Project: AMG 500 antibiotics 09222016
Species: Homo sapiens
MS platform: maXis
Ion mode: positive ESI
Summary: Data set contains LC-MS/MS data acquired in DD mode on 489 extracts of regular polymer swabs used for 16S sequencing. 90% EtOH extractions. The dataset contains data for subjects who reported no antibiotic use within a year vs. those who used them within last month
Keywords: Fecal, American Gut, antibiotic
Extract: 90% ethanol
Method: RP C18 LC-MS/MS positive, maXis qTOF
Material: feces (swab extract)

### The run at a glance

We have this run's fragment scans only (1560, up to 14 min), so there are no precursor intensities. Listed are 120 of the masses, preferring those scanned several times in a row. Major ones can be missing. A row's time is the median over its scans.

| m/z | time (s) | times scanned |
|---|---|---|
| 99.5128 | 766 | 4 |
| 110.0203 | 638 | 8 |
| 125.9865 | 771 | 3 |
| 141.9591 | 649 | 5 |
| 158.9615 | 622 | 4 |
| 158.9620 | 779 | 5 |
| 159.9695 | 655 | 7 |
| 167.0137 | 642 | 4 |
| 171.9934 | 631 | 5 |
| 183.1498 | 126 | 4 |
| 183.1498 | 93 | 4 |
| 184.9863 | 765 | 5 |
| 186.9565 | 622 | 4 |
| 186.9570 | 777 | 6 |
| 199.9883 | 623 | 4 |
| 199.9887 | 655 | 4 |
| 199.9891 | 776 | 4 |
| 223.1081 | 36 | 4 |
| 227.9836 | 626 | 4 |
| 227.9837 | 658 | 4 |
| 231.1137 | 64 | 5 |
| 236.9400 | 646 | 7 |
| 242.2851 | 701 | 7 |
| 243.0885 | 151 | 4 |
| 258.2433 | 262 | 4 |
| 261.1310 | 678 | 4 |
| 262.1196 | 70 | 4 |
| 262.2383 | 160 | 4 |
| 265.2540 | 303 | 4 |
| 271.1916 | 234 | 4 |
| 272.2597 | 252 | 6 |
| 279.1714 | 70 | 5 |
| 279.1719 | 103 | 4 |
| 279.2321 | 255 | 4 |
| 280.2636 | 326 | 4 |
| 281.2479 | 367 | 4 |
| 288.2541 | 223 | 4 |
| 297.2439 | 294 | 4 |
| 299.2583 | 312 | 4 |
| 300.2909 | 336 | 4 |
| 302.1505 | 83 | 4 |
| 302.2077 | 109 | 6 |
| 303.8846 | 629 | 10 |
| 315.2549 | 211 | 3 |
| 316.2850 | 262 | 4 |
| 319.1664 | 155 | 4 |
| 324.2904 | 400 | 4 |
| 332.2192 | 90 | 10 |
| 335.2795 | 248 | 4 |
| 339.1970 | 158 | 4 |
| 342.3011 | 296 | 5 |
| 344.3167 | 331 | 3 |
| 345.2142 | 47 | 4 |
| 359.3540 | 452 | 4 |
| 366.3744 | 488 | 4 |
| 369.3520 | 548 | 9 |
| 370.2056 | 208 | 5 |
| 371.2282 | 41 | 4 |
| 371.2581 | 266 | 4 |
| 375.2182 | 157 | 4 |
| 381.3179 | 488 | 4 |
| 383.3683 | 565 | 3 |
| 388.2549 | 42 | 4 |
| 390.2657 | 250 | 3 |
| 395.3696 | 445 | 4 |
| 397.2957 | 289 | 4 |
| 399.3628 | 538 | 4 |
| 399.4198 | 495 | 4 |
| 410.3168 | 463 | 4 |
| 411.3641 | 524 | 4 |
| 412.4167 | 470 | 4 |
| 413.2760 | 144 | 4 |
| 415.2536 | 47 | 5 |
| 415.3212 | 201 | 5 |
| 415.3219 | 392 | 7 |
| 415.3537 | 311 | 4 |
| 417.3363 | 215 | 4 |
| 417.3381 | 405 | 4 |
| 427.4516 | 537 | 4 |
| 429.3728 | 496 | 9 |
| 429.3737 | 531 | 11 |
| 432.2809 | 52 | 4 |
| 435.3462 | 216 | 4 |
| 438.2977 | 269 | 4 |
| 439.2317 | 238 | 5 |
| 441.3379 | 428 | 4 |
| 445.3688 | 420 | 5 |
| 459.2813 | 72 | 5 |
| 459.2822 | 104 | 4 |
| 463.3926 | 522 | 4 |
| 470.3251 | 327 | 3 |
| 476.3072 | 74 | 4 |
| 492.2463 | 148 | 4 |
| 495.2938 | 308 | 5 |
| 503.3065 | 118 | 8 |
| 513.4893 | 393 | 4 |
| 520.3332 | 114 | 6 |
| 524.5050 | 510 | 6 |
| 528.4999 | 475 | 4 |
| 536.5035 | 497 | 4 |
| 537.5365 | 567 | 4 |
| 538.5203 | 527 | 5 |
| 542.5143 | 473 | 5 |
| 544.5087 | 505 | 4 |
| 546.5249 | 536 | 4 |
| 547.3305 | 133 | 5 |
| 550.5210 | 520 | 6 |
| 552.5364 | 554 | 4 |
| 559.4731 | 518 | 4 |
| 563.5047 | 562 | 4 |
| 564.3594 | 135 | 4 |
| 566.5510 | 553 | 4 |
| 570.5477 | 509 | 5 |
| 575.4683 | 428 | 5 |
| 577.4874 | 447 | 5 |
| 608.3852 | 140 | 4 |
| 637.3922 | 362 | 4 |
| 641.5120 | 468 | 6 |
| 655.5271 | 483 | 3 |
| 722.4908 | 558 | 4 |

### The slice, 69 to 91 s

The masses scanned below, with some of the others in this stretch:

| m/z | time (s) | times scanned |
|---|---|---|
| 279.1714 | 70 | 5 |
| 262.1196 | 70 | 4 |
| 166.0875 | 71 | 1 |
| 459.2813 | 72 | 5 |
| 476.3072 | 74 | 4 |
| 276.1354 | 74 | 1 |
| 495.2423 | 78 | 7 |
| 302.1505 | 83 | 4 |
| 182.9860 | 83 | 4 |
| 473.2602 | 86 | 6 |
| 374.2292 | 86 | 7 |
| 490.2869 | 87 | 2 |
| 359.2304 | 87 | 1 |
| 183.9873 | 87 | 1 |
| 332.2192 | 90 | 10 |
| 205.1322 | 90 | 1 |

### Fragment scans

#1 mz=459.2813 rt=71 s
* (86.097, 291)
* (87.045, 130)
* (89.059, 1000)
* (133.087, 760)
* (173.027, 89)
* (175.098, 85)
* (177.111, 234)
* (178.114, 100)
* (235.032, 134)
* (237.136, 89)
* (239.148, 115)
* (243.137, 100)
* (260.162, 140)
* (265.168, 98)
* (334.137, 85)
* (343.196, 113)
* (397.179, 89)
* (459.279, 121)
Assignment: Small ions: 89.059 C4H9O2+, 87.045 C4H7O2+, 86.097 C5H12N+. Formula candidates: C21H39N4O7+ 0.42. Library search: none.

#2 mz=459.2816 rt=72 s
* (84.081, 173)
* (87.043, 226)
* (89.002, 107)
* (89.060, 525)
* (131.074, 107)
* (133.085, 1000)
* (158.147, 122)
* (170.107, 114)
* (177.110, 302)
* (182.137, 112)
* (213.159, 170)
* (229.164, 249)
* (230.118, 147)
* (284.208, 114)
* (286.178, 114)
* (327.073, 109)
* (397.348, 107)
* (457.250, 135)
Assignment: Small ions: 89.060 C4H9O2+, 84.081 C5H10N+. No formula scored well. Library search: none.

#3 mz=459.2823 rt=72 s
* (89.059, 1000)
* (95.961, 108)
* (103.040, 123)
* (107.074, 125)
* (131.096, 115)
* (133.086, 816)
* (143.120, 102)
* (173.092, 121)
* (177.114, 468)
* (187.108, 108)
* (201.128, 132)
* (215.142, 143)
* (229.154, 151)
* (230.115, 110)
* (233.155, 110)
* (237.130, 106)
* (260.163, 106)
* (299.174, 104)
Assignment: [M+H]+ of C20H42O11, probably decaethylene glycol, OCCOCCOCCOCCOCCOCCOCCOCCOCCOCCO. A better scan would help confirm this.
Fragment ions: 89.059 C4H9O2+ (*CCOCCO); 133.086 C6H13O3+ (*CCOCCOCCO); 201.128 C14H17O+; 215.142 C15H19O+; 233.155 C15H21O2+
Possible structures for C20H42O11 [M+H]+ (probability): decaethylene glycol, OCCOCCOCCOCCOCCOCCOCCOCCOCCOCCO 76%; not listed 24%

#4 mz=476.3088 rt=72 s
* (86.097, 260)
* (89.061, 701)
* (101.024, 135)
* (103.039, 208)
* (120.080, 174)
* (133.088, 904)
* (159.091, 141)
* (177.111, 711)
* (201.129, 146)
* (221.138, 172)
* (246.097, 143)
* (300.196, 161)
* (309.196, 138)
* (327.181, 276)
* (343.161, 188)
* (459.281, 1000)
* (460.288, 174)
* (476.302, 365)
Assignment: Appears at about the same time as scan 3, and together they fit one molecule, C20H42O11, as [M+H]+ there and [M+NH4]+ here. That would make the ion C20H46NO11+.
Fragment ions: 89.061 C4H9O2+; 101.024 C4H5O3+; 103.039 C4H7O3+; 201.129 C14H17O+; 221.138 C10H21O5+; 246.097 C10H16NO6+; 459.281 C20H43O11+ loss of NH3; 476.302 C20H46NO11+ precursor

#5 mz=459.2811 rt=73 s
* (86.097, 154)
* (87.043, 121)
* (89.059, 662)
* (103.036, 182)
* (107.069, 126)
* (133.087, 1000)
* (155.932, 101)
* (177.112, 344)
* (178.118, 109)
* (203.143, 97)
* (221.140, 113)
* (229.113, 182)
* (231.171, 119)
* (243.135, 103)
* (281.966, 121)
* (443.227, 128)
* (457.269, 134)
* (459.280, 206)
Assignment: Small ions: 89.059 C4H9O2+, 87.043 C4H7O2+, 86.097 C5H12N+. No formula scored well. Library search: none.

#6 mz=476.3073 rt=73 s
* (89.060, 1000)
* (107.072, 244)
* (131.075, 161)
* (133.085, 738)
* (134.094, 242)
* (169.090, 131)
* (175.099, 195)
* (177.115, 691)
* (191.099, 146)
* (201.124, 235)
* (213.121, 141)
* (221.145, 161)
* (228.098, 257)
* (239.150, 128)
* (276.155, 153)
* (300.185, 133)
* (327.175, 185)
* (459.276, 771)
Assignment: Comes out with scan 3, and the two masses fit one molecule, C20H42O11, as [M+H]+ there and [M+NH4]+ here. The ion is then C20H46NO11+.

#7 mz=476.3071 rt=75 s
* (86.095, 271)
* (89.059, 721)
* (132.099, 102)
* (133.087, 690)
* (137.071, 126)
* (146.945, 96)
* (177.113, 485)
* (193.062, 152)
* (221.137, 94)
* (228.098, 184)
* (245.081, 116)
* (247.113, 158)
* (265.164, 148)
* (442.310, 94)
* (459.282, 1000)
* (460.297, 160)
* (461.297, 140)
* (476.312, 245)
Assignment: Appears at about the same time as scan 3, and the two masses fit one molecule, C20H42O11, as [M+H]+ there and [M+NH4]+ here. The ion is then C20H46NO11+.
Fragment ions: 89.059 C4H9O2+; 133.087 C6H13O3+; 177.113 C8H17O4+; 221.137 C10H21O5+; 459.282 C20H43O11+ loss of NH3; 476.312 C20H46NO11+ precursor

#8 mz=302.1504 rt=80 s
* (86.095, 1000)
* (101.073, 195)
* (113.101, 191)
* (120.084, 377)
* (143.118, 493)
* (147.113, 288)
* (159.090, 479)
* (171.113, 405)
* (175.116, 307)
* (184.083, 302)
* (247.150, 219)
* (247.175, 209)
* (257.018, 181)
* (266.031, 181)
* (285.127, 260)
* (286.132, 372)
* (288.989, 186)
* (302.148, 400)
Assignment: Tentative composition C16H20N3O3+. A better scan would help confirm this.

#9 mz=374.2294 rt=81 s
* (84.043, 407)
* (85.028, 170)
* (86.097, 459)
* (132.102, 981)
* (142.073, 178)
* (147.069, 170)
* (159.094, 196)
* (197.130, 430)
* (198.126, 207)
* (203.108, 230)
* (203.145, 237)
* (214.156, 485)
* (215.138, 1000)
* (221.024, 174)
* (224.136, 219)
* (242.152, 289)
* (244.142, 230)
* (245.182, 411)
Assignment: Tentative composition C17H32N3O6+. A better scan would help confirm this.
Fragment ions: 84.043 C4H6NO+; 85.028 C4H5O2+; 86.097 C5H12N+; 132.102 C6H14NO2+; 197.130 C10H17N2O2+; 203.108 C13H15O2+; 215.138 C10H19N2O3+
Possible structures for C17H31N3O6 [M+H]+ (probability): Glu-Ile-Leu, CCC(C)C(NC(=O)C(N)CCC(=O)O)C(=O)NC(CC(C)C)C(=O)O 5%; Glu-Leu-Ile, CCC(C)C(NC(=O)C(CC(C)C)NC(=O)C(N)CCC(=O)O)C(=O)O 5%; Leu-Glu-Leu, CC(C)CC(N)C(=O)NC(CCC(=O)O)C(=O)NC(CC(C)C)C(=O)O 4%; Ile-Glu-Ile, CCC(C)C(N)C(=O)NC(CCC(=O)O)C(=O)NC(C(=O)O)C(C)CC 4%; not listed 82%

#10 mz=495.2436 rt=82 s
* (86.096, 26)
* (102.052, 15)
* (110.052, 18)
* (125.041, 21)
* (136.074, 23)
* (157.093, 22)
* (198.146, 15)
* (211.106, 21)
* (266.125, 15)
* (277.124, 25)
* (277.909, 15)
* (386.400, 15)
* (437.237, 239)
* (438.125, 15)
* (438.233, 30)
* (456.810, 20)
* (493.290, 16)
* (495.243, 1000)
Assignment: Small ions: 86.096 C5H12N+. No formula scored well. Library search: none.

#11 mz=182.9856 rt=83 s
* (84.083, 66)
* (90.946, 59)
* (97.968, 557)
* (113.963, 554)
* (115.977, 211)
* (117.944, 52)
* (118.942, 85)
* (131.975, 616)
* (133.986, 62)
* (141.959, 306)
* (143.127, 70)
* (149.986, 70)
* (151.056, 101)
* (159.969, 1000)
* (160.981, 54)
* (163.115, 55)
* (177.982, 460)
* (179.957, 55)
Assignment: Likely inorganic or metal-containing ion.

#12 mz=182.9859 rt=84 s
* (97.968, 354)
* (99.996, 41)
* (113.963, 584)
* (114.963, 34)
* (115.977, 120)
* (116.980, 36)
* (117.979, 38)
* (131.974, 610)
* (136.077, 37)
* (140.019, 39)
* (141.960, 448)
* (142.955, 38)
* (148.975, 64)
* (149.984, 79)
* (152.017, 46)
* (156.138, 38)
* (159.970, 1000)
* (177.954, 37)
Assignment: Likely inorganic or metal-containing ion.

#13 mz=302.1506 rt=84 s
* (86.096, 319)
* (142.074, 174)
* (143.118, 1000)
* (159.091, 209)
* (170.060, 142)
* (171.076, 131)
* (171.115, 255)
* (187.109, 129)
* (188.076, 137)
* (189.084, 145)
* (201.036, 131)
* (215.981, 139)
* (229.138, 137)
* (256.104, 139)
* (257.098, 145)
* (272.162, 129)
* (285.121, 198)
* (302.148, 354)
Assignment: Formula candidates: C16H20N3O3+ 0.93. The first would be C16H19N3O3 as [M+H]+. Assuming C16H20N3O3+: peaks explained: 187.109 C8H15N2O3+, 171.076 C7H11N2O3+, 170.060 C11H8NO+, 159.091 C10H11N2+, 143.118 C7H15N2O+, 86.096 C5H12N+. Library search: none.

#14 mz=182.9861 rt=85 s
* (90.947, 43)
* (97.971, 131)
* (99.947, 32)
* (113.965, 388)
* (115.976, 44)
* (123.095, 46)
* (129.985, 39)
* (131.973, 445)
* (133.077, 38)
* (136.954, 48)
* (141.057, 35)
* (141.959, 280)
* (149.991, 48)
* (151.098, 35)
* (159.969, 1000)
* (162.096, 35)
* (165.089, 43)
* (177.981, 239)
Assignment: Likely inorganic or metal-containing ion.

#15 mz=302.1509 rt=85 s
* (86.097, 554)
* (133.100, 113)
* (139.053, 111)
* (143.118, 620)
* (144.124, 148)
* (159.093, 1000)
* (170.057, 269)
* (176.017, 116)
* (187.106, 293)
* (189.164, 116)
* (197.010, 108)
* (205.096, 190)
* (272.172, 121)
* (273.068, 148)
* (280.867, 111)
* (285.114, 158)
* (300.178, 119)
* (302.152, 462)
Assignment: Small ions: 86.097 C5H12N+. No formula scored well. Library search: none.

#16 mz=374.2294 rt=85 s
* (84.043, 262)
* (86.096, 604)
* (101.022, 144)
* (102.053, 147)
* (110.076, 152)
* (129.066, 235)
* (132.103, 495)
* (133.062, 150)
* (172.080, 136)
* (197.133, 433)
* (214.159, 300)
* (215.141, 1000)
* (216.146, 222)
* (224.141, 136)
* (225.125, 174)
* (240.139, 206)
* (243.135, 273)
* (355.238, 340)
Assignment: Tentative composition C17H32N3O6+. A better scan would help confirm this.
Fragment ions: 86.096 C5H12N+; 129.066 C5H9N2O2+; 132.103 C6H14NO2+; 133.062 C4H9N2O3+; 197.133 C15H17+; 214.159 C15H20N+; 215.141 C10H19N2O3+; 240.139 C16H18NO+; 243.135 C11H19N2O4+
Possible structures for C17H31N3O6 [M+H]+ (probability): Glu-Ile-Leu, CCC(C)C(NC(=O)C(N)CCC(=O)O)C(=O)NC(CC(C)C)C(=O)O 5%; Glu-Leu-Ile, CCC(C)C(NC(=O)C(CC(C)C)NC(=O)C(N)CCC(=O)O)C(=O)O 5%; Leu-Glu-Leu, CC(C)CC(N)C(=O)NC(CCC(=O)O)C(=O)NC(CC(C)C)C(=O)O 4%; Ile-Glu-Ile, CCC(C)C(N)C(=O)NC(CCC(=O)O)C(=O)NC(C(=O)O)C(C)CC 4%; not listed 82%

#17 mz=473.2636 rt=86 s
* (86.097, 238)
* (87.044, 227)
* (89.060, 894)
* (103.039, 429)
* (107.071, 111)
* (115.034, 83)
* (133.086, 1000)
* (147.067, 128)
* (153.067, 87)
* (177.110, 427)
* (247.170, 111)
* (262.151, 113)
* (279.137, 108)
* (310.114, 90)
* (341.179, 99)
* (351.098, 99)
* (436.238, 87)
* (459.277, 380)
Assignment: Small ions: 107.071 C4H11O3+, 103.039 C4H7O3+, 89.060 C4H9O2+, 87.044 C4H7O2+, 86.097 C5H12N+. No formula scored well. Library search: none.

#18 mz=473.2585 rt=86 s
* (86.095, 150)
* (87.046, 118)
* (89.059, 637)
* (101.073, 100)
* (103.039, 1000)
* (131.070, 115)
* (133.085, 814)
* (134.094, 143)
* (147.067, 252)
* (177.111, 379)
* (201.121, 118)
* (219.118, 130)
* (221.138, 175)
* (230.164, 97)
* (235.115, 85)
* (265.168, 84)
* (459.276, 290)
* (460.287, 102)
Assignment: Small ions: 103.039 C4H7O3+, 89.059 C4H9O2+. No formula scored well. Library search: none.

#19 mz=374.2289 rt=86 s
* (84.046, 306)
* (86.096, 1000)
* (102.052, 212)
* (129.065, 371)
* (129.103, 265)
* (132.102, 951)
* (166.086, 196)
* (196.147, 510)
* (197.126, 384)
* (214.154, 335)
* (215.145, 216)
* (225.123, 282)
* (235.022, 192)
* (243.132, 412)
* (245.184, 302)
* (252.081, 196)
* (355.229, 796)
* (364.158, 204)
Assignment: Tentative composition C17H32N3O6+.
Fragment ions: 84.046 C4H6NO+; 86.096 C5H12N+; 129.103 C6H13N2O+; 132.102 C6H14NO2+; 166.086 C9H12NO2+; 214.154 C10H20N3O2+; 225.123 C11H17N2O3+; 243.132 C11H19N2O4+
Possible structures for C17H31N3O6 [M+H]+ (probability): Glu-Ile-Leu, CCC(C)C(NC(=O)C(N)CCC(=O)O)C(=O)NC(CC(C)C)C(=O)O 8%; Ile-Glu-Ile, CCC(C)C(N)C(=O)NC(CCC(=O)O)C(=O)NC(C(=O)O)C(C)CC 6%; Leu-Glu-Leu, CC(C)CC(N)C(=O)NC(CCC(=O)O)C(=O)NC(CC(C)C)C(=O)O 5%; Glu-Leu-Ile, CCC(C)C(NC(=O)C(CC(C)C)NC(=O)C(N)CCC(=O)O)C(=O)O 4%; not listed 77%

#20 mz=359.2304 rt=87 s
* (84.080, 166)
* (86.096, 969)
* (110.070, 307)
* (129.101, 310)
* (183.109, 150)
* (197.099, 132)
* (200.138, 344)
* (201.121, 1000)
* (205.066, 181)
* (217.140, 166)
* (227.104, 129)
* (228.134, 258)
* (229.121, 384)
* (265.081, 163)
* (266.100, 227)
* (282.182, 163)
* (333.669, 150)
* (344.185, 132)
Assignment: Small ions: 86.096 C5H12N+, 84.080 C5H10N+. No formula scored well. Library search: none.

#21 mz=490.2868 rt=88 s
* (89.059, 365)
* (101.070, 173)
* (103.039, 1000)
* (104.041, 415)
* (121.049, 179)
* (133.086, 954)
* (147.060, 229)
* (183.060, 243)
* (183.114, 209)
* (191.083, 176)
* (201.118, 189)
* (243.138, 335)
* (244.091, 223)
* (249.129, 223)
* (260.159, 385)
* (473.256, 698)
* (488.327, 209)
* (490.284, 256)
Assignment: Tentative composition C20H44NO12+. This ion alone may not settle the call.

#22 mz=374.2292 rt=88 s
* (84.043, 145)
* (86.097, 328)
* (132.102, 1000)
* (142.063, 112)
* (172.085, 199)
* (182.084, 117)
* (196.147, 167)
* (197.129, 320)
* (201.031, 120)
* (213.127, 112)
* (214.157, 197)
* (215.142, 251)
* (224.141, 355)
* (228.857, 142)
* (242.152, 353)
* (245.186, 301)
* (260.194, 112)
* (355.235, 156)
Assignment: Tentative composition C17H32N3O6+. A better scan would help confirm this.
Fragment ions: 84.043 C4H6NO+; 86.097 C5H12N+; 132.102 C6H14NO2+; 197.129 C10H17N2O2+; 213.127 C15H17O+; 215.142 C15H19O+; 245.186 C12H25N2O3+
Possible structures for C17H31N3O6 [M+H]+ (probability): Glu-Ile-Leu, CCC(C)C(NC(=O)C(N)CCC(=O)O)C(=O)NC(CC(C)C)C(=O)O 5%; Glu-Leu-Ile, CCC(C)C(NC(=O)C(CC(C)C)NC(=O)C(N)CCC(=O)O)C(=O)O 5%; Leu-Glu-Leu, CC(C)CC(N)C(=O)NC(CCC(=O)O)C(=O)NC(CC(C)C)C(=O)O 4%; Ile-Glu-Ile, CCC(C)C(N)C(=O)NC(CCC(=O)O)C(=O)NC(C(=O)O)C(C)CC 4%; not listed 82%

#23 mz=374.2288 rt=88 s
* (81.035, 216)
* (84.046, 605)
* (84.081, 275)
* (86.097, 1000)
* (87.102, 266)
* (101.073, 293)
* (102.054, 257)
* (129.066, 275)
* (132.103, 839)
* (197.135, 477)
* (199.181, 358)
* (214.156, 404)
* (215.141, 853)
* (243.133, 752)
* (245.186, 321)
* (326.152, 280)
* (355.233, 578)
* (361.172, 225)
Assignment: Tentative composition C17H32N3O6+.
Fragment ions: 81.035 C5H5O+; 84.046 C4H6NO+; 84.081 C5H10N+; 86.097 C5H12N+; 102.054 C4H8NO2+; 129.066 C5H9N2O2+; 132.103 C6H14NO2+; 199.181 C11H23N2O+; 243.133 C11H19N2O4+; 245.186 C12H25N2O3+
Possible structures for C17H31N3O6 [M+H]+ (probability): Glu-Ile-Leu, CCC(C)C(NC(=O)C(N)CCC(=O)O)C(=O)NC(CC(C)C)C(=O)O 8%; Glu-Leu-Ile, CCC(C)C(NC(=O)C(CC(C)C)NC(=O)C(N)CCC(=O)O)C(=O)O 7%; Leu-Glu-Leu, CC(C)CC(N)C(=O)NC(CCC(=O)O)C(=O)NC(CC(C)C)C(=O)O 6%; Ile-Glu-Ile, CCC(C)C(N)C(=O)NC(CCC(=O)O)C(=O)NC(C(=O)O)C(C)CC 5%; not listed 74%

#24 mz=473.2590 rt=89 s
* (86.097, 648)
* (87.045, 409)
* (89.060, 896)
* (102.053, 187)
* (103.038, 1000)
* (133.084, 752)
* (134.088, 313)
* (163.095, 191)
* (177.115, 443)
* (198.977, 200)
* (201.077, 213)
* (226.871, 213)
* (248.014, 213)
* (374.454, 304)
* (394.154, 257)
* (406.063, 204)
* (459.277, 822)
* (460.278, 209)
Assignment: Small ions: 103.038 C4H7O3+, 89.060 C4H9O2+, 87.045 C4H7O2+, 86.097 C5H12N+. No formula scored well. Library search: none.

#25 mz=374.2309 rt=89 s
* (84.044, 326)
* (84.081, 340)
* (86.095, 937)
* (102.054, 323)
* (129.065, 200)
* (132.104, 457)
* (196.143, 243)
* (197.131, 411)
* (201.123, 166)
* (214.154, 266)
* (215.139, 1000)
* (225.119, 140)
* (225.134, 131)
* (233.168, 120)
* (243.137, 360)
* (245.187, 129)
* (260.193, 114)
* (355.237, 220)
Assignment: Tentative composition C17H32N3O6+. A better scan would help confirm this.
Fragment ions: 84.044 C4H6NO+; 84.081 C5H10N+; 102.054 C4H8NO2+; 129.065 C5H9N2O2+; 197.131 C15H17+; 201.123 C9H17N2O3+; 214.154 C10H20N3O2+; 215.139 C10H19N2O3+; 225.134 C9H21O6+; 245.187 C12H25N2O3+
Possible structures for C17H31N3O6 [M+H]+ (probability): Glu-Ile-Leu, CCC(C)C(NC(=O)C(N)CCC(=O)O)C(=O)NC(CC(C)C)C(=O)O 5%; Glu-Leu-Ile, CCC(C)C(NC(=O)C(CC(C)C)NC(=O)C(N)CCC(=O)O)C(=O)O 5%; Leu-Glu-Leu, CC(C)CC(N)C(=O)NC(CCC(=O)O)C(=O)NC(CC(C)C)C(=O)O 4%; Ile-Glu-Ile, CCC(C)C(N)C(=O)NC(CCC(=O)O)C(=O)NC(C(=O)O)C(C)CC 4%; not listed 82%

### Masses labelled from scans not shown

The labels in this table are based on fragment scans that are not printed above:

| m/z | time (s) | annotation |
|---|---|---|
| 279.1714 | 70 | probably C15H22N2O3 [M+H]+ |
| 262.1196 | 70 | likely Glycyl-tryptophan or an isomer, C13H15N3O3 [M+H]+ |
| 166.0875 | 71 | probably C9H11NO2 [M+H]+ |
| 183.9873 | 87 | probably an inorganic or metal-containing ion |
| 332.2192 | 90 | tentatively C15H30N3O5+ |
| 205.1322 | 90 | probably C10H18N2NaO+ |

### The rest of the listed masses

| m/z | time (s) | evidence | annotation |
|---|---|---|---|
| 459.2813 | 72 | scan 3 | likely decaethylene glycol, C20H42O11 [M+H]+, usually a lab contaminant |
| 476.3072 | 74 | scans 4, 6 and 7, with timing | probably [M+NH4]+ of the molecule that gives 459.2813 (likely decaethylene glycol), usually a lab contaminant |
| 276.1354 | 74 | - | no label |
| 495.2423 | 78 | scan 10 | no label |
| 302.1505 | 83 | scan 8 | tentatively C16H20N3O3+ |
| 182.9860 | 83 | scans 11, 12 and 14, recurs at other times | probably an inorganic or metal-containing ion (perhaps background, or a peak's tail) |
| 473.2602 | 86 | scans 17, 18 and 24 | no label |
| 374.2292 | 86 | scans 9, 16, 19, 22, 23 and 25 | tentatively C17H32N3O6+ |
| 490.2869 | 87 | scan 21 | tentatively C20H44NO12+ |
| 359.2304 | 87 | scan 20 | no label |

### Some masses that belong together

- At 72 s, 2 masses probably come from one molecule, likely decaethylene glycol (C20H42O11), usually a lab contaminant: 459.2813 [M+H]+ and 476.3072 [M+NH4]+.